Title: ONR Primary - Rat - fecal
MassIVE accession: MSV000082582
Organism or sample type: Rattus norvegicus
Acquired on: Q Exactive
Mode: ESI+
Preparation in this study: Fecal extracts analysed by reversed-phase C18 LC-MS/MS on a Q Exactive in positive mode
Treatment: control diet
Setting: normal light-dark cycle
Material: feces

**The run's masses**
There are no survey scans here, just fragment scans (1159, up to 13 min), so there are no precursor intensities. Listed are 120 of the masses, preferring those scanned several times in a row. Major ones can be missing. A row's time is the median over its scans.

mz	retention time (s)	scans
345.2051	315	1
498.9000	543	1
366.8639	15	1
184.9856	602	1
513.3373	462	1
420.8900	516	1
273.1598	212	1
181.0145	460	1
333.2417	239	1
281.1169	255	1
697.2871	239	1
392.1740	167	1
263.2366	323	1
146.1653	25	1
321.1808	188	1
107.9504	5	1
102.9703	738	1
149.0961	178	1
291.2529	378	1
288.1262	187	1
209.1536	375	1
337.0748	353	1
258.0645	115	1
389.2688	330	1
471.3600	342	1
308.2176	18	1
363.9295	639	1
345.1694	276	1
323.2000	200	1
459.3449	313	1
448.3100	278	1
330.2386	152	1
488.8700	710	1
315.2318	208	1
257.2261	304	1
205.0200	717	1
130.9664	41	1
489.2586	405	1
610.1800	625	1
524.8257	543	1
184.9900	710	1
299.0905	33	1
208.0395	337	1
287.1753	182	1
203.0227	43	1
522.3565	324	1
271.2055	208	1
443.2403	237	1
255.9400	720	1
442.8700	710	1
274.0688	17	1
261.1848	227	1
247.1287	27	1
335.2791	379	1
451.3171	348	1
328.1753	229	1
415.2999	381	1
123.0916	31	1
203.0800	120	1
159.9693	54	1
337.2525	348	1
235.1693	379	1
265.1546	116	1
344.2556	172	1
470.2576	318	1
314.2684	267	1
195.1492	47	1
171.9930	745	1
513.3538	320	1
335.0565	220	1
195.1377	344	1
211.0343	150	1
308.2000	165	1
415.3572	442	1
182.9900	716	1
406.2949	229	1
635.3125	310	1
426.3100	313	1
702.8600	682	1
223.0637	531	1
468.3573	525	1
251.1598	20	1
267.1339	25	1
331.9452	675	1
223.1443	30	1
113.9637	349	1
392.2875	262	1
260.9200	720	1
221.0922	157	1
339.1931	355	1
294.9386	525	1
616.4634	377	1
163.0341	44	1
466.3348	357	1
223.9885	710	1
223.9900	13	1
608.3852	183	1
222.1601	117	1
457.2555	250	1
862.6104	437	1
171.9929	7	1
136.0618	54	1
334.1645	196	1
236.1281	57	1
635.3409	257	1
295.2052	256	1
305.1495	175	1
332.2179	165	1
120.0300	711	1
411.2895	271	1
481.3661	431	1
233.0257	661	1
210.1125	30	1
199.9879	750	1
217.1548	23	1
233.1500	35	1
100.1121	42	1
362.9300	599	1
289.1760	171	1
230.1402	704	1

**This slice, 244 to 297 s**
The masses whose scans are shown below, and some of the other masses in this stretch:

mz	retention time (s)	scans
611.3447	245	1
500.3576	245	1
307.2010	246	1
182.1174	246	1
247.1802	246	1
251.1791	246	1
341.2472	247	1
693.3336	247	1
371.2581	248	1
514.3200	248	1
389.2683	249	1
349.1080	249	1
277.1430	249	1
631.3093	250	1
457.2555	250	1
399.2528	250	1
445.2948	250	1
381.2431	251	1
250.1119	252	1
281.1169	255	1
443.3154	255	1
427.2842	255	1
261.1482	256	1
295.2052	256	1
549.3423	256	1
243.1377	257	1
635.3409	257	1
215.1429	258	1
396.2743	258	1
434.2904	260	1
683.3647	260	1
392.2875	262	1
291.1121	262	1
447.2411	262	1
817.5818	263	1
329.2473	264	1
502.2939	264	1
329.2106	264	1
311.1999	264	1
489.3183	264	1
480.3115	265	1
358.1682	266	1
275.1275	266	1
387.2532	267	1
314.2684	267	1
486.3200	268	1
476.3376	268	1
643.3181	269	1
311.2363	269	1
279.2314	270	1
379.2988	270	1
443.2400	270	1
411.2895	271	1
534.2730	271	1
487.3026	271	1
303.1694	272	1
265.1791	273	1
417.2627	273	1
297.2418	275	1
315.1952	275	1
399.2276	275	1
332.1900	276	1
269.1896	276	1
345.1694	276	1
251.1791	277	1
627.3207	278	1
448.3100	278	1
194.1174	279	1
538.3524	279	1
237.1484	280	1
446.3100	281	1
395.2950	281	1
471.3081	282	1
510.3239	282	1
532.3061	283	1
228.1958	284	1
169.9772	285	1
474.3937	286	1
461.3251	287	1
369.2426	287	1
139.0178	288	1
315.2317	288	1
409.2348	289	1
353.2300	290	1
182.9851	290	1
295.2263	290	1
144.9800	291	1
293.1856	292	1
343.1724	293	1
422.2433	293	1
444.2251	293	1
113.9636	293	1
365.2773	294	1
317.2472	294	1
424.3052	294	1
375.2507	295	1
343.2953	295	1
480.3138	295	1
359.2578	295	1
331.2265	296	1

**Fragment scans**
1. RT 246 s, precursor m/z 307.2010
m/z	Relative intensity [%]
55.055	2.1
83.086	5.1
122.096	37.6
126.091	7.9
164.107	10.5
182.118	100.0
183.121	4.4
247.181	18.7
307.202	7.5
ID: Ion formula probably C17H27N2O3+. Estimated probability 0.51.
Assigned peaks:
- 83.086 = C6H11+
- 122.096 = C8H12N+ (C9H15NO3 lost)
- 126.091 = C7H12NO+ (C10H15NO2 lost)
- 164.107 = C10H14NO+ (C7H13NO2 lost)
- 182.118 = C10H16NO2+ (C7H11NO lost)
- 247.181 = C15H23N2O+ (C2H4O2 lost)
- 307.202 = precursor

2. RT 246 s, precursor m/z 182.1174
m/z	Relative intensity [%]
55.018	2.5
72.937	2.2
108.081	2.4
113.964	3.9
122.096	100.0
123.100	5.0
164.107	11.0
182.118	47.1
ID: Ion formula C10H16NO2+; adduct and structure open. Estimated probability 1.00.
Assigned peaks:
- 122.096 = C8H12N+ (C2H4O2 lost)
- 164.107 = C10H14NO+ (H2O lost)
- 182.118 = precursor

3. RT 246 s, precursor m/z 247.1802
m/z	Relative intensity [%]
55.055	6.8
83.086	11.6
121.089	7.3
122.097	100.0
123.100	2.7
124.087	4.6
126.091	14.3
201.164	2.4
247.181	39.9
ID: Ion formula C15H23N2O+; adduct and structure open. Estimated probability 0.98.
Assigned peaks:
- 55.055 = C4H7+ (C11H16N2O lost)
- 83.086 = C6H11+ (C9H12N2O lost)
- 122.097 = C8H12N+ (C7H11NO lost)
- 126.091 = C7H12NO+ (C8H11N lost)
- 247.181 = precursor

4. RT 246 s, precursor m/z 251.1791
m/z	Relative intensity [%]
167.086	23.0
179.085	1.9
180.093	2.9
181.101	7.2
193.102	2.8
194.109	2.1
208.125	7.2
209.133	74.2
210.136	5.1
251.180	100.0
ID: Ion formula C19H23+; adduct and structure open. Estimated probability 1.00.
Assigned peaks:
- 167.086 = C13H11+ (C6H12 lost)
- 181.101 = C14H13+ (C5H10 lost)
- 209.133 = C16H17+ (C3H6 lost)
- 251.180 = precursor

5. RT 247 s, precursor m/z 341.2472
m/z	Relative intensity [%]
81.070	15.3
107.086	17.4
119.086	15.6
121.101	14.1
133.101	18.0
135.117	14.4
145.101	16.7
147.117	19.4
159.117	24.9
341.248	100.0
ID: Ion C23H33O2+, likely [M+H-2H2O]+ of C23H36O4; structure open. Estimated probability 0.81.
Assigned peaks:
- 81.070 = C6H9+
- 107.086 = C8H11+
- 119.086 = C9H11+
- 121.101 = C9H13+
- 133.101 = C10H13+
- 135.117 = C10H15+
- 145.101 = C11H13+ (C12H20O2 lost)
- 147.117 = C11H15+ (C12H18O2 lost)
- 159.117 = C12H15+ (C11H18O2 lost)
- 341.248 = precursor
Candidates for C23H36O4 [M+H-2H2O]+, with the chance of each:
- CC(CC(=O)O)C1CCC2C3C=CC4CC(O)CCC4(C)C3CC(O)C12C: 8%
- CC(CC(=O)O)C1C=CC2C3C(O)CC4CC(O)CCC4(C)C3CCC12C (in silico): 3%
- not listed: 89%

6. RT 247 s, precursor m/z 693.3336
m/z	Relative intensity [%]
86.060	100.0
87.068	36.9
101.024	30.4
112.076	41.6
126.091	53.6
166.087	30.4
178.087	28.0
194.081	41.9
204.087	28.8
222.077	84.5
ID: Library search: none. Formula: undetermined. Small ions: 112.076 C6H10NO+, 101.024 C4H5O3+, 86.060 C4H8NO+.

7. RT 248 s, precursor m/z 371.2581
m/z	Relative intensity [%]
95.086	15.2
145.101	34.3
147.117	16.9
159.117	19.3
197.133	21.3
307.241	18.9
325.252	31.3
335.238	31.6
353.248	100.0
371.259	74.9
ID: Ion formula C24H35O3+; adduct and structure open. Estimated probability 1.00.
Assigned peaks:
- 95.086 = C7H11+
- 145.101 = C11H13+
- 147.117 = C11H15+
- 159.117 = C12H15+
- 197.133 = C15H17+ (C9H18O3 lost)
- 307.241 = C23H31+ (CH2O2 + H2O lost)
- 325.252 = C23H33O+ (CH2O2 lost)
- 335.238 = C24H31O+ (2 H2O lost)
- 353.248 = C24H33O2+ (H2O lost)
- 371.259 = precursor

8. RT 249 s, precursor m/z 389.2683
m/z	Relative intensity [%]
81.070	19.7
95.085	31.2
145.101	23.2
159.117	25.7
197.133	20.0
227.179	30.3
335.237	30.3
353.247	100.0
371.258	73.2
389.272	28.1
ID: Ion formula C24H37O4+; adduct and structure open. Estimated probability 1.00. Class: Steroids and steroid derivatives.
Assigned peaks:
- 81.070 = C6H9+
- 95.085 = C7H11+
- 145.101 = C11H13+
- 159.117 = C12H15+
- 197.133 = C15H17+ (C9H20O4 lost)
- 227.179 = C17H23+ (C7H14O4 lost)
- 335.237 = C24H31O+ (3 H2O lost)
- 353.247 = C24H33O2+ (2 H2O lost)
- 371.258 = C24H35O3+ (H2O lost)
- 389.272 = precursor

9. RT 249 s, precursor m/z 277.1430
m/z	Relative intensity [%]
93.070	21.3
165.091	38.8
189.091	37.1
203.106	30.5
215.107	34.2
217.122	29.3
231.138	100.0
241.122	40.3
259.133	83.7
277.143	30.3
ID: Ion C16H21O4+, likely [M+H]+ of C16H20O4; structure open. Estimated probability 0.85.
Assigned peaks:
- 93.070 = C7H9+ (C9H12O4 lost)
- 165.091 = C10H13O2+ (C6H8O2 lost)
- 189.091 = C12H13O2+ (C4H8O2 lost)
- 203.106 = C13H15O2+ (C3H6O2 lost)
- 215.107 = C14H15O2+ (C2H6O2 lost)
- 217.122 = C14H17O2+ (C2H4O2 lost)
- 231.138 = C15H19O2+ (CH2O2 lost)
- 241.122 = C16H17O2+ (2 H2O lost)
- 259.133 = C16H19O3+ (H2O lost)
- 277.143 = precursor
Candidates, with the chance of each:
- CC1=C(C)C(=O)C(CCC2(C)CCC(=O)O2)=C(C)C1=O as [M+H]+: 21%
- CC(=CCC1=C(C)C(=O)C(C)=C(C)C1=O)CCC(=O)O as [M+H]+: 16%
- Tocopheronic acid, CC1=C(C)C(=O)C(CCC(C)(O)CCC(=O)O)=C(C)C1=O as [M+H-H2O]+: 7%
- not listed: 56%

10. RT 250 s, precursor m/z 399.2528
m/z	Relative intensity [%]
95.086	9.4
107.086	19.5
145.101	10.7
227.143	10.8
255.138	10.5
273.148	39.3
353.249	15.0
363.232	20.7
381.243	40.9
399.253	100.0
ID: Ion formula C25H35O4+; adduct and structure open. Estimated probability 1.00.
Assigned peaks:
- 95.086 = C7H11+
- 107.086 = C8H11+
- 145.101 = C11H13+
- 227.143 = C16H19O+ (C9H16O3 lost)
- 255.138 = C17H19O2+ (C8H16O2 lost)
- 273.148 = C17H21O3+ (C8H14O lost)
- 353.249 = C24H33O2+ (CH2O2 lost)
- 363.232 = C25H31O2+ (2 H2O lost)
- 381.243 = C25H33O3+ (H2O lost)
- 399.253 = precursor

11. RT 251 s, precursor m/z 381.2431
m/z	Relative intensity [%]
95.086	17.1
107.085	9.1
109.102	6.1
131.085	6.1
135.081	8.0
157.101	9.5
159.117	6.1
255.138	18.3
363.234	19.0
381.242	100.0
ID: Ion formula probably C25H33O3+. Estimated probability 0.86.
Assigned peaks:
- 95.086 = C7H11+
- 107.085 = C8H11+
- 109.102 = C8H13+
- 131.085 = C10H11+
- 135.081 = C9H11O+
- 157.101 = C12H13+
- 159.117 = C12H15+
- 255.138 = C17H19O2+ (C8H14O lost)
- 363.234 = C25H31O2+ (H2O lost)
- 381.242 = precursor

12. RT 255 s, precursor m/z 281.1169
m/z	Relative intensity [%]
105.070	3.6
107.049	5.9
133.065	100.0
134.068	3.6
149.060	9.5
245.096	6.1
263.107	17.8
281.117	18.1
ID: Ion formula C18H17O3+; adduct and structure open. Estimated probability 0.98. Class: Furanoid lignans.
Assigned peaks:
- 107.049 = C7H7O+ (C11H10O2 lost)
- 133.065 = C9H9O+ (C9H8O2 lost)
- 149.060 = C9H9O2+ (C9H8O lost)
- 245.096 = C18H13O+ (2 H2O lost)
- 263.107 = C18H15O2+ (H2O lost)
- 281.117 = precursor

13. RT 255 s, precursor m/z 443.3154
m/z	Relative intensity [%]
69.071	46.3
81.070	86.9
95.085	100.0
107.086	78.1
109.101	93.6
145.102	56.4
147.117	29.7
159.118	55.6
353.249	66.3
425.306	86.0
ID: Ion formula C28H43O4+; adduct and structure open. Estimated probability 1.00.
Assigned peaks:
- 69.071 = C5H9+
- 81.070 = C6H9+
- 95.085 = C7H11+
- 107.086 = C8H11+
- 109.101 = C8H13+
- 145.102 = C11H13+
- 147.117 = C11H15+
- 159.118 = C12H15+
- 353.249 = C24H33O2+ (C4H10O2 lost)
- 425.306 = C28H41O3+ (H2O lost)

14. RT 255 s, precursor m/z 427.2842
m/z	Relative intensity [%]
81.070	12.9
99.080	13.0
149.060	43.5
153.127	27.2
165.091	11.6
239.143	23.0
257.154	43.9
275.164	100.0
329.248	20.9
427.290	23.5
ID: Ion formula probably C27H39O4+. Estimated probability 0.87.
Assigned peaks:
- 81.070 = C6H9+
- 99.080 = C6H11O+
- 149.060 = C9H9O2+
- 153.127 = C10H17O+
- 165.091 = C10H13O2+
- 239.143 = C17H19O+ (C10H20O3 lost)
- 257.154 = C17H21O2+ (C10H18O2 lost)
- 275.164 = C17H23O3+ (C10H16O lost)
- 329.248 = C22H33O2+ (C5H6O2 lost)
- 427.290 = precursor

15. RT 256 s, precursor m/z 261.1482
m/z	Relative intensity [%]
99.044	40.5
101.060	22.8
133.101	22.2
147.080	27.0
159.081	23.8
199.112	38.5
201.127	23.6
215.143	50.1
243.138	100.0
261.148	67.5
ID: Ion C16H21O3+, likely [M+H]+ of C16H20O3; structure open. Estimated probability 0.81.
Assigned peaks:
- 99.044 = C5H7O2+ (C11H14O lost)
- 101.060 = C5H9O2+ (C11H12O lost)
- 133.101 = C10H13+ (C6H8O3 lost)
- 147.080 = C10H11O+ (C6H10O2 lost)
- 159.081 = C11H11O+ (C5H10O2 lost)
- 199.112 = C14H15O+ (C2H6O2 lost)
- 201.127 = C14H17O+ (C2H4O2 lost)
- 215.143 = C15H19O+ (CH2O2 lost)
- 243.138 = C16H19O2+ (H2O lost)
- 261.148 = precursor
Candidates, with the chance of each:
- CC(O)C=CC1C=CC(=O)C1=CCCCCCC(=O)O as [M+H-H2O]+: 5%
- CC=CCC1C=CC(=O)C1=CCC1CCCC(=O)O1 as [M+H]+: 5%
- not listed: 90%

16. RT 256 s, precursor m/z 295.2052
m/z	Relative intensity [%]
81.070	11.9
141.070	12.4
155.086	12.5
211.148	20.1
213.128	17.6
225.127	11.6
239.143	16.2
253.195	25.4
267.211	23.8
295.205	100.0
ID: Ion formula C21H27O+; adduct and structure open. Estimated probability 0.92.
Assigned peaks:
- 81.070 = C6H9+
- 141.070 = C11H9+ (C10H18O lost)
- 155.086 = C12H11+ (C9H16O lost)
- 211.148 = C16H19+ (C5H8O lost)
- 213.128 = C15H17O+ (C6H10 lost)
- 225.127 = C16H17O+ (C5H10 lost)
- 239.143 = C17H19O+ (C4H8 lost)
- 253.195 = C19H25+ (C2H2O lost)
- 267.211 = C20H27+ (CO lost)
- 295.205 = precursor

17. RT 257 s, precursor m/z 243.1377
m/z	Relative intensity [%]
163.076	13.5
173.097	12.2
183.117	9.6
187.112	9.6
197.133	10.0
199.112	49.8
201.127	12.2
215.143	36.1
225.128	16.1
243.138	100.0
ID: Comes out with scan 15, and the two masses fit one molecule, C16H20O3, as [M+H]+ there and [M+H-H2O]+ here. So this ion is probably C16H19O2+.
Assigned peaks:
- 163.076 = C10H11O2+ (C6H8 lost)
- 173.097 = C12H13O+ (C4H6O lost)
- 183.117 = C14H15+ (C2H4O2 lost)
- 187.112 = C13H15O+ (C3H4O lost)
- 197.133 = C15H17+ (CH2O2 lost)
- 199.112 = C14H15O+ (C2H4O lost)
- 201.127 = C14H17O+ (C2H2O lost)
- 215.143 = C15H19O+ (CO lost)
- 225.128 = C16H17O+ (H2O lost)
- 243.138 = precursor

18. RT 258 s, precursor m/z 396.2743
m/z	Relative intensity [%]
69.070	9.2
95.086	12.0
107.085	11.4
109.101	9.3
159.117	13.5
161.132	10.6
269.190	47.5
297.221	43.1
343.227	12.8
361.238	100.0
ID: Ion C22H38NO5+, likely [M+NH4]+ of C22H34O5; structure open. Estimated probability 0.95.
Assigned peaks:
- 69.070 = C5H9+
- 95.086 = C7H11+
- 107.085 = C8H11+
- 109.101 = C8H13+
- 159.117 = C12H15+
- 161.132 = C12H17+
- 269.190 = C19H25O+
- 297.221 = C21H29O+
- 343.227 = C22H31O3+ (2 H2O + NH3 lost)
- 361.238 = C22H33O4+ (H2O + NH3 lost)

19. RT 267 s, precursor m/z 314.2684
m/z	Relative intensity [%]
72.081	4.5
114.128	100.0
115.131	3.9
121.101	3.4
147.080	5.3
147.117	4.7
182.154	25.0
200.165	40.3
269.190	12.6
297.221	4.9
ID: Ion formula C18H36NO3+; adduct and structure open. Estimated probability 0.99.
Assigned peaks:
- 72.081 = C4H10N+
- 114.128 = C7H16N+
- 147.080 = C10H11O+
- 147.117 = C11H15+
- 182.154 = C11H20NO+ (C7H16O2 lost)
- 200.165 = C11H22NO2+ (C7H14O lost)

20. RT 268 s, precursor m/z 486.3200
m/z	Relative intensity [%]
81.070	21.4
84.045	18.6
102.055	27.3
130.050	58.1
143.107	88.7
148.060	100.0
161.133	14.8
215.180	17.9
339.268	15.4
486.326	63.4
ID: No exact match. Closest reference: Glutamate conjugated chenodeoxycholic acid, CC(CCC(=O)NC(CCC(=O)O)C(=O)O)C1CCC2C3C(O)CC4CC(O)CCC4(C)C3CCC12C ([M+H-H2O]+ 504.3320), shifted by -18.0106 (-H2O). (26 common, 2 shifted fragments) Ion formula C29H44NO5+. The formula is firmer than the structure.
Assigned peaks:
- 81.070 = C6H9+
- 84.045 = C4H6NO+
- 102.055 = C4H8NO2+
- 130.050 = C5H8NO3+
- 148.060 = C5H10NO4+
- 161.133 = C12H17+
- 215.180 = C16H23+
- 339.268 = C24H35O+ (C5H9NO4 lost)
- 486.326 = precursor

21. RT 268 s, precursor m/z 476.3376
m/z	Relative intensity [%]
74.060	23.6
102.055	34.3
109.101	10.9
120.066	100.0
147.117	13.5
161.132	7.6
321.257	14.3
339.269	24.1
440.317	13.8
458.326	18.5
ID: Ion formula C28H46NO5+; adduct and structure open. Estimated probability 1.00.
Assigned peaks:
- 74.060 = C3H8NO+
- 102.055 = C4H8NO2+
- 109.101 = C8H13+
- 120.066 = C4H10NO3+
- 147.117 = C11H15+
- 161.132 = C12H17+
- 339.269 = C24H35O+ (C4H11NO4 lost)
- 440.317 = C28H42NO3+ (2 H2O lost)
- 458.326 = C28H44NO4+ (H2O lost)

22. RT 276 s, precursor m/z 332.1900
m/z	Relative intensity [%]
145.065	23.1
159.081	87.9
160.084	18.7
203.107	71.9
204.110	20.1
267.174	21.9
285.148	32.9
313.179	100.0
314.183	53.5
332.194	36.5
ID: Likely calcium adduct ion: CaC18H30NO2+. Estimated probability 0.54.

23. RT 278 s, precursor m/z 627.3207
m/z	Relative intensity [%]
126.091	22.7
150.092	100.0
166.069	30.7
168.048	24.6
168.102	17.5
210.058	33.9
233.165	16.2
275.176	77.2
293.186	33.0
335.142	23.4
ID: Ion formula probably C33H47N4O6S+. Estimated probability 0.81.
Assigned peaks:
- 126.091 = C7H12NO+
- 150.092 = C9H12NO+
- 166.069 = C9H12NS+
- 168.048 = C8H10NOS+
- 168.102 = C9H14NO2+
- 210.058 = C10H12NO2S+
- 233.165 = C14H21N2O+
- 275.176 = C16H23N2O2+
- 293.186 = C16H25N2O3+

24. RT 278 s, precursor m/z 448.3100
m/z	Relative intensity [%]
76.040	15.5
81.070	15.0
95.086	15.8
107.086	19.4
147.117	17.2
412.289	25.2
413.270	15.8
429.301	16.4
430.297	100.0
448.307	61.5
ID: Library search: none. Formula: undetermined. Precursor loses 2 H2O to 412.289. Small ions: 147.117 C11H15+, 107.086 C8H11+, 95.086 C7H11+, 81.070 C6H9+, 76.040 C2H6NO2+.

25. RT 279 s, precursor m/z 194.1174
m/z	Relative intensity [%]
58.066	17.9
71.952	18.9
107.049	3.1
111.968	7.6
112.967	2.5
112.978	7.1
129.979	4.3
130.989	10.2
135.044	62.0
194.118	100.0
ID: Ion C11H16NO2+, likely [M]+ of C11H16NO2; structure open. Estimated probability 0.81.
Assigned peaks:
- 58.066 = C3H8N+ (C8H8O2 lost)
- 107.049 = C7H7O+ (C4H9NO lost)
- 135.044 = C8H7O2+ (C3H9N lost)
- 194.118 = precursor
Candidates for C11H16NO2 [M]+, with the chance of each:
- (4-carboxyphenyl)methyl-trimethylazanium, C[N+](C)(C)Cc1ccc(C(=O)O)cc1: 48%
- (3-carboxyphenyl)methyl-trimethylazanium, C[N+](C)(C)Cc1cccc(C(=O)O)c1: 3%
- not listed: 49%

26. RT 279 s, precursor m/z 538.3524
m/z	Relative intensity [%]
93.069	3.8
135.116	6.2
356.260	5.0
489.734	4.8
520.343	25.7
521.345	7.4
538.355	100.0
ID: [M+H]+ of C33H47NO5; best candidate, uncertain: CC12CCC3C(CCC4(O)CC(O)CCC34C=NC34CC5CC(CC(C5)C3)C4)C1(O)CCC2C1=CC(=O)OC1. Estimated probability 0.65.
Assigned peaks:
- 93.069 = C7H9+
- 135.116 = C10H15+
- 356.260 = C23H34NO2+ (C10H14O3 lost)
- 520.343 = C33H46NO4+ (H2O lost)
- 538.355 = precursor
Candidates for C33H47NO5 [M+H]+, with the chance of each:
- CC12CCC3C(CCC4(O)CC(O)CCC34C=NC34CC5CC(CC(C5)C3)C4)C1(O)CCC2C1=CC(=O)OC1: 65%
- not listed: 35%

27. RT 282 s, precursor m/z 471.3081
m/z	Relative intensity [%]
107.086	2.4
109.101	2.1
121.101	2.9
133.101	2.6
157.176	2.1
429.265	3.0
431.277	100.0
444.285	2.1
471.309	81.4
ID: Ion formula probably C27H44NaO5+. Estimated probability 0.61.
Assigned peaks:
- 431.277 = C24H40NaO5+ (C3H4 lost)
- 471.309 = precursor
Candidates for C27H44O5 [M+Na]+, with the chance of each:
- C=CCC1C(O)C2C(CC(O)C3(C)C(C(C)CCC(=O)O)CCC23)C2(C)CCC(O)CC12: 6%
- C=CCOC(=O)CCC(C)C1CCC2C3C(O)CC4CC(O)CCC4(C)C3CC(O)C12C: 5%
- not listed: 89%

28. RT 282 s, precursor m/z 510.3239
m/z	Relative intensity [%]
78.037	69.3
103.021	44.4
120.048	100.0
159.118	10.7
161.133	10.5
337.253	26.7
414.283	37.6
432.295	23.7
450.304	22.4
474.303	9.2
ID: Ion C28H48NO5S+, likely [M+H]+ of C28H47NO5S; structure open. Estimated probability 0.96.
Assigned peaks:
- 78.037 = C2H8NS+
- 103.021 = C4H7OS+
- 120.048 = C4H10NOS+
- 159.118 = C12H15+
- 161.133 = C12H17+
- 414.283 = C26H40NOS+
- 432.295 = C26H42NO2S+ (C2H6O3 lost)
- 450.304 = C26H44NO3S+ (C2H4O2 lost)
- 474.303 = C28H44NO3S+ (2 H2O lost)
Candidates for C28H47NO5S [M+H]+, with the chance of each:
- CC(=O)SCCNC(=O)CCC(C)C1CCC2C3C(O)C(O)C4CC(O)CCC4(C)C3CCC12C (in silico): 15%
- CC(=O)NCCSC(=O)CCC(C)C1CCC2C3C(O)C(O)C4CC(O)CCC4(C)C3CCC12C (in silico): 5%
- not listed: 80%

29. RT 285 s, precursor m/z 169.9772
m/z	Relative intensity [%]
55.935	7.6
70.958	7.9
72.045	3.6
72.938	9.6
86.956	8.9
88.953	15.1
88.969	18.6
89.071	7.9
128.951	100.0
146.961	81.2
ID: Reads as inorganic or metal-containing ion. Estimated probability 0.80.

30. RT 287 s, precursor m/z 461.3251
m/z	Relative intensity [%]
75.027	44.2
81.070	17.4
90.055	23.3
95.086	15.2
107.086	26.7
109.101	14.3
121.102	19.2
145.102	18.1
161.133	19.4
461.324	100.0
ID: Ion formula probably C28H45O5+. This ion alone may not settle the call.

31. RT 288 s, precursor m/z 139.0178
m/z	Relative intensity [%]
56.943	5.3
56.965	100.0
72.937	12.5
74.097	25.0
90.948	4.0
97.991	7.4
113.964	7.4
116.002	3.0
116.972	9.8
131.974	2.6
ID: Reads as inorganic or metal-containing ion. Estimated probability 0.80.

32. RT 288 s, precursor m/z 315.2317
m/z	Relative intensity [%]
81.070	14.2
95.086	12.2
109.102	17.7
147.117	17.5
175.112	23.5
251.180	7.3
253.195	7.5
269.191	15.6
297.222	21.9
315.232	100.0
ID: Ion formula C21H31O2+; adduct and structure open. Estimated probability 1.00.
Assigned peaks:
- 81.070 = C6H9+
- 95.086 = C7H11+
- 109.102 = C8H13+
- 147.117 = C11H15+ (C10H16O2 lost)
- 175.112 = C12H15O+ (C9H16O lost)
- 251.180 = C19H23+
- 253.195 = C19H25+ (C2H6O2 lost)
- 269.191 = C19H25O+ (C2H6O lost)
- 297.222 = C21H29O+ (H2O lost)
- 315.232 = precursor

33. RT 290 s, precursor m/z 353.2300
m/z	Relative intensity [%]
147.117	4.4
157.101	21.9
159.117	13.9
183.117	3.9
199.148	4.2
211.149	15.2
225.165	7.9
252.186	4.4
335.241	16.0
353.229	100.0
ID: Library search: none. Formula: undetermined. Small ions: 159.117 C12H15+, 157.101 C12H13+, 147.117 C11H15+.

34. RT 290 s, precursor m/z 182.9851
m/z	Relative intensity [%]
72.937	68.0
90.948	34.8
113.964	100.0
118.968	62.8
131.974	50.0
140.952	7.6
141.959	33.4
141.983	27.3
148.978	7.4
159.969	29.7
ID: Reads as inorganic or metal-containing ion. Estimated probability 0.80.

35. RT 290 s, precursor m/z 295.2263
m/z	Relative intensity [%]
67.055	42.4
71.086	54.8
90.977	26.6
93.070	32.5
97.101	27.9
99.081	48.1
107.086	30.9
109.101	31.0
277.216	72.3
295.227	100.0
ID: Ion C18H31O3+, likely [M+H]+ of C18H30O3; structure open. Estimated probability 0.94.
Assigned peaks:
- 67.055 = C5H7+
- 71.086 = C5H11+
- 93.070 = C7H9+
- 97.101 = C7H13+ (C11H18O3 lost)
- 99.081 = C6H11O+ (C12H20O2 lost)
- 107.086 = C8H11+ (C10H20O3 lost)
- 109.101 = C8H13+ (C10H18O3 lost)
- 277.216 = C18H29O2+ (H2O lost)
- 295.227 = precursor

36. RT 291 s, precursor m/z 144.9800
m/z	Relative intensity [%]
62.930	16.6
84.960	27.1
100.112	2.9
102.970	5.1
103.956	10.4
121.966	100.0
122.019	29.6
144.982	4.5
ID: Reads as inorganic or metal-containing ion. Estimated probability 0.80.

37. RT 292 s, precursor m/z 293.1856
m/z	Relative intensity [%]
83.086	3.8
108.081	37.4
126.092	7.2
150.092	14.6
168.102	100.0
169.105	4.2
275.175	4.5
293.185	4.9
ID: Ion formula C16H25N2O3+; adduct and structure open. Estimated probability 0.98.
Assigned peaks:
- 108.081 = C7H10N+ (C9H15NO3 lost)
- 126.092 = C7H12NO+ (C9H13NO2 lost)
- 150.092 = C9H12NO+ (C7H13NO2 lost)
- 168.102 = C9H14NO2+ (C7H11NO lost)
- 275.175 = C16H23N2O2+ (H2O lost)
- 293.185 = precursor

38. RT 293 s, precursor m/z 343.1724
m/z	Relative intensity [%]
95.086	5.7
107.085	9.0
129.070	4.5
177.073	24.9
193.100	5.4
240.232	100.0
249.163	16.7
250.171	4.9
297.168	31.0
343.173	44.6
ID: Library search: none. Formula: undetermined. Precursor loses CH2O2 to 297.168. Small ions: 107.085 C8H11+, 95.086 C7H11+.

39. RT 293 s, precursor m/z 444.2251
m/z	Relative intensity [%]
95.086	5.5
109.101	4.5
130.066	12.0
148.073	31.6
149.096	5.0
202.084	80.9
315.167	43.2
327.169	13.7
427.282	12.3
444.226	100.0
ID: Ion formula probably C25H31N3NaO3+. A better scan would help confirm this. Estimated probability 0.82.
Assigned peaks:
- 95.086 = C7H11+
- 109.101 = C8H13+
- 130.066 = C9H8N+
- 148.073 = C7H11NNaO+
- 149.096 = C10H13O+
- 202.084 = C10H13NNaO2+
- 327.169 = C17H24N2NaO3+ (C8H7N lost)
- 444.226 = precursor

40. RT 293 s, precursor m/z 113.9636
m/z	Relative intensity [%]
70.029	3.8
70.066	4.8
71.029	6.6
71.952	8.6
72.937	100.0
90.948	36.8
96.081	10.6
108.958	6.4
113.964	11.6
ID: Likely iron adduct ion: FeC2H4NO+. Estimated probability 0.97.

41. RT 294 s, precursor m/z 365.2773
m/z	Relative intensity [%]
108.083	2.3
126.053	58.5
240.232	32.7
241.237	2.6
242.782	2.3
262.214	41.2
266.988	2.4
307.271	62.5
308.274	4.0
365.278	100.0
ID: Lauramidopropyl betaine, CCCCCCCCCCCC(=O)NCCC[N+](C)(C)CC(=O)[O-] or a close isomer (C19H38N2O3, [M+Na]+). Estimated probability 0.94. Class: Carboxylic acids and derivatives.
Assigned peaks:
- 126.053 = C4H9NNaO2+
- 240.232 = C15H30NO+ (C4H8NNaO2 lost)
- 262.214 = C15H29NNaO+ (C4H9NO2 lost)
- 307.271 = C17H36N2NaO+ (C2H2O2 lost)
- 365.278 = precursor

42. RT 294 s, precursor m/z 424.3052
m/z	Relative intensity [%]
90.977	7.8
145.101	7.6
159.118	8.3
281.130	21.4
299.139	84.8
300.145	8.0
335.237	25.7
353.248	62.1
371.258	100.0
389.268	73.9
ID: Tentatively 7-Ketodeoxycholic acid, CC(CCC(=O)O)C1CCC2C3C(=O)CC4CC(O)CCC4(C)C3CC(O)C12C or a related isomer (C24H38O5, [M+NH4]+). Estimated probability 0.52.
Assigned peaks:
- 145.101 = C11H13+
- 159.118 = C12H15+
- 335.237 = C24H31O+
- 353.248 = C24H33O2+
- 371.258 = C24H35O3+ (2 H2O + NH3 lost)
- 389.268 = C24H37O4+ (H2O + NH3 lost)
Candidates for C24H38O5 [M+NH4]+, with the chance of each:
- 7-Ketodeoxycholic acid, CC(CCC(=O)O)C1CCC2C3C(=O)CC4CC(O)CCC4(C)C3CC(O)C12C: 8%
- CC(CCC(=O)O)C1CCC2C3C(=O)C(O)C4CC(O)CCC4(C)C3CCC12C: 4%
- not listed: 88%

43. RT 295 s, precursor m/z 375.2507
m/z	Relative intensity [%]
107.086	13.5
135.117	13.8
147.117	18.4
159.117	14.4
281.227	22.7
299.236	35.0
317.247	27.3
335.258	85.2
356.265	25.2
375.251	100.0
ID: Ion formula probably C21H36NaO4+. A better scan would help confirm this. Estimated probability 0.85.
Assigned peaks:
- 107.086 = C8H11+
- 135.117 = C10H15+
- 147.117 = C11H15+
- 159.117 = C12H15+
- 281.227 = C21H29+
- 317.247 = C21H33O2+
- 335.258 = C21H35O3+ (HNaO lost)
- 375.251 = precursor

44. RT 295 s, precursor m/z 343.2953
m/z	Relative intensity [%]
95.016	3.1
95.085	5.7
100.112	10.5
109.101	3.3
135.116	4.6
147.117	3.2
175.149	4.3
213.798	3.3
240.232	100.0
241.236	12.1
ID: Appears at about the same time as scan 41, and the two masses fit one molecule, C19H38N2O3, as [M+Na]+ there and [M+H]+ here. Going by this scan only: Level 3: C19H39N2O3 | [M]+ | Lauramidopropyl betaine or isomer | CCCCCCCCCCCC(=O)NCCC[N+](C)(C)CC(=O)O Chain isomers are possible.
Assigned peaks:
- 95.085 = C7H11+
- 109.101 = C8H13+
- 240.232 = C15H30NO+ (C4H9NO2 lost)

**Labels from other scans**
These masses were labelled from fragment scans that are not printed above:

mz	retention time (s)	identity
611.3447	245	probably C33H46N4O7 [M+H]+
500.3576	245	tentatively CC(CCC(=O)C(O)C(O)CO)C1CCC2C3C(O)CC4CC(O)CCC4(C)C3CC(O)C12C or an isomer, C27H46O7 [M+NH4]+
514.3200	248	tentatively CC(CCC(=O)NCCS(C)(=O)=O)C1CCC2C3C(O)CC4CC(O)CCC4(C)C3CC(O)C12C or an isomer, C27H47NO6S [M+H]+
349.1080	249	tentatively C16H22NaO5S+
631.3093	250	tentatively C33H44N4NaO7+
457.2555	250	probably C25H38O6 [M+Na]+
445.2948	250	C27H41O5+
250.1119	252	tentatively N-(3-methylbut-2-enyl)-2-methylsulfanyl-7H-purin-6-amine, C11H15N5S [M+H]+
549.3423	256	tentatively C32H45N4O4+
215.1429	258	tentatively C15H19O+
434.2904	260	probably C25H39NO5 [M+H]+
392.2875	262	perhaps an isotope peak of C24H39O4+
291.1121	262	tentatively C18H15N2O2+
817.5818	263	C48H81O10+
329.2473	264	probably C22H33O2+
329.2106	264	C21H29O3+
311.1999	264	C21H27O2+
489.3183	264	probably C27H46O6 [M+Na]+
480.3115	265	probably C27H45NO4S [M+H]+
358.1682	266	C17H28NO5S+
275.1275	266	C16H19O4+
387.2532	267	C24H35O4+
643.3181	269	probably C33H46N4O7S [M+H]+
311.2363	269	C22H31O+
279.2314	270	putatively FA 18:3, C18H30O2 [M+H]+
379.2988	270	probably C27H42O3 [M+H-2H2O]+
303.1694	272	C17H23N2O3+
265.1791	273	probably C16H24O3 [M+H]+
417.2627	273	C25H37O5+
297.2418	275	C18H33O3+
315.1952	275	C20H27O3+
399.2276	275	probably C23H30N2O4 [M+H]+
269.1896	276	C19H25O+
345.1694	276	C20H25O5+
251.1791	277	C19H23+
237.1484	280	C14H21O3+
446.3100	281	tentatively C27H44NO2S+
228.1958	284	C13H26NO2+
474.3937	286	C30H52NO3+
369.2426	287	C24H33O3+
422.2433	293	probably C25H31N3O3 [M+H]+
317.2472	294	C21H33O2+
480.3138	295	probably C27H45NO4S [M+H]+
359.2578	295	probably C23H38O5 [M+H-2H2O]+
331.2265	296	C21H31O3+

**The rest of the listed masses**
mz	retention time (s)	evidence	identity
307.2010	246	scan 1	tentatively C17H27N2O3+
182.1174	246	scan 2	C10H16NO2+
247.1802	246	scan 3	C15H23N2O+
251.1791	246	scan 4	C19H23+
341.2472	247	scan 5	probably C23H36O4 [M+H-2H2O]+
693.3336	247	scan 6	no label
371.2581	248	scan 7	C24H35O3+
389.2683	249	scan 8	C24H37O4+
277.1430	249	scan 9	probably C16H20O4 [M+H]+
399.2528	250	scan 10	C25H35O4+
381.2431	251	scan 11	tentatively C25H33O3+
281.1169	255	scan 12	C18H17O3+
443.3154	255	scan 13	C28H43O4+
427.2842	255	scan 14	tentatively C27H39O4+
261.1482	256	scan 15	probably C16H20O3 [M+H]+
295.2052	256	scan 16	C21H27O+
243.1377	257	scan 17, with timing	probably [M+H-H2O]+ of the molecule that gives 261.1482 (C16H20O3)
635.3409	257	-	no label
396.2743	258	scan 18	probably C22H34O5 [M+NH4]+
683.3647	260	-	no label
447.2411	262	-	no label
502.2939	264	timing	probably [M+Na]+ of the molecule that gives 480.3115 (C27H45NO4S)
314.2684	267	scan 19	C18H36NO3+
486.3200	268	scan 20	C29H44NO5+
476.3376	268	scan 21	C28H46NO5+
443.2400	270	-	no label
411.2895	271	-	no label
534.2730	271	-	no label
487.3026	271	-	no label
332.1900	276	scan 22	probably a calcium adduct ion
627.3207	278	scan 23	tentatively C33H47N4O6S+
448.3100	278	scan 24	no label
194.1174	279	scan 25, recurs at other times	probably C11H16NO2 [M]+ (perhaps background, or a peak's tail)
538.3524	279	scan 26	tentatively CC12CCC3C(CCC4(O)CC(O)CCC34C=NC34CC5CC(CC(C5)C3)C4)C1(O)CCC2C1=CC(=O)OC1, C33H47NO5 [M+H]+
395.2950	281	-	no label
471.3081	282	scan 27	tentatively C27H44NaO5+
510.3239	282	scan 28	probably C28H47NO5S [M+H]+
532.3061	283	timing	probably [M+Na]+ of the molecule that gives 510.3239 (C28H47NO5S)
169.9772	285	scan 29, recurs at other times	probably an inorganic or metal-containing ion (perhaps background, or a peak's tail)
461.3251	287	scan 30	tentatively C28H45O5+
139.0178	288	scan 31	probably an inorganic or metal-containing ion
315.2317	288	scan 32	C21H31O2+
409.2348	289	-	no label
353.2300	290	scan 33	no label
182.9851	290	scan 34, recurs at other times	probably an inorganic or metal-containing ion (perhaps background, or a peak's tail)
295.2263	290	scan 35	probably C18H30O3 [M+H]+
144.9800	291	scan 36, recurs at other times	probably an inorganic or metal-containing ion (perhaps background, or a peak's tail)
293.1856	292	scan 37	C16H25N2O3+
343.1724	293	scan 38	no label
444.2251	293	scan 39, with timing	probably [M+Na]+ of the molecule that gives 422.2433 (C25H31N3O3)
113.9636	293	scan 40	probably an iron adduct ion
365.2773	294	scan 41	Lauramidopropyl betaine or an isomer, C19H38N2O3 [M+Na]+, usually a lab contaminant
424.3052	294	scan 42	tentatively 7-Ketodeoxycholic acid or an isomer, C24H38O5 [M+NH4]+
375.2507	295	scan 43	tentatively C21H36NaO4+
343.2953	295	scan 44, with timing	tentatively Lauramidopropyl betaine or an isomer, C19H39N2O3 [M]+, usually a lab contaminant, though it may just be [M+H]+ of the molecule that gives 365.2773 (Lauramidopropyl betaine or an isomer), usually a lab contaminant

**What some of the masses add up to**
- At 256 s, 2 masses probably come from one molecule, C16H20O3: 261.1482 [M+H]+ and 243.1377 [M+H-H2O]+.
- At 265 s, 2 masses probably come from one molecule, C27H45NO4S: 480.3115 [M+H]+ and 502.2939 [M+Na]+.
- At 282 s, 2 masses probably come from one molecule, C28H47NO5S: 510.3239 [M+H]+ and 532.3061 [M+Na]+.
- At 293 s, 2 masses probably come from one molecule, C25H31N3O3: 422.2433 [M+H]+ and 444.2251 [M+Na]+.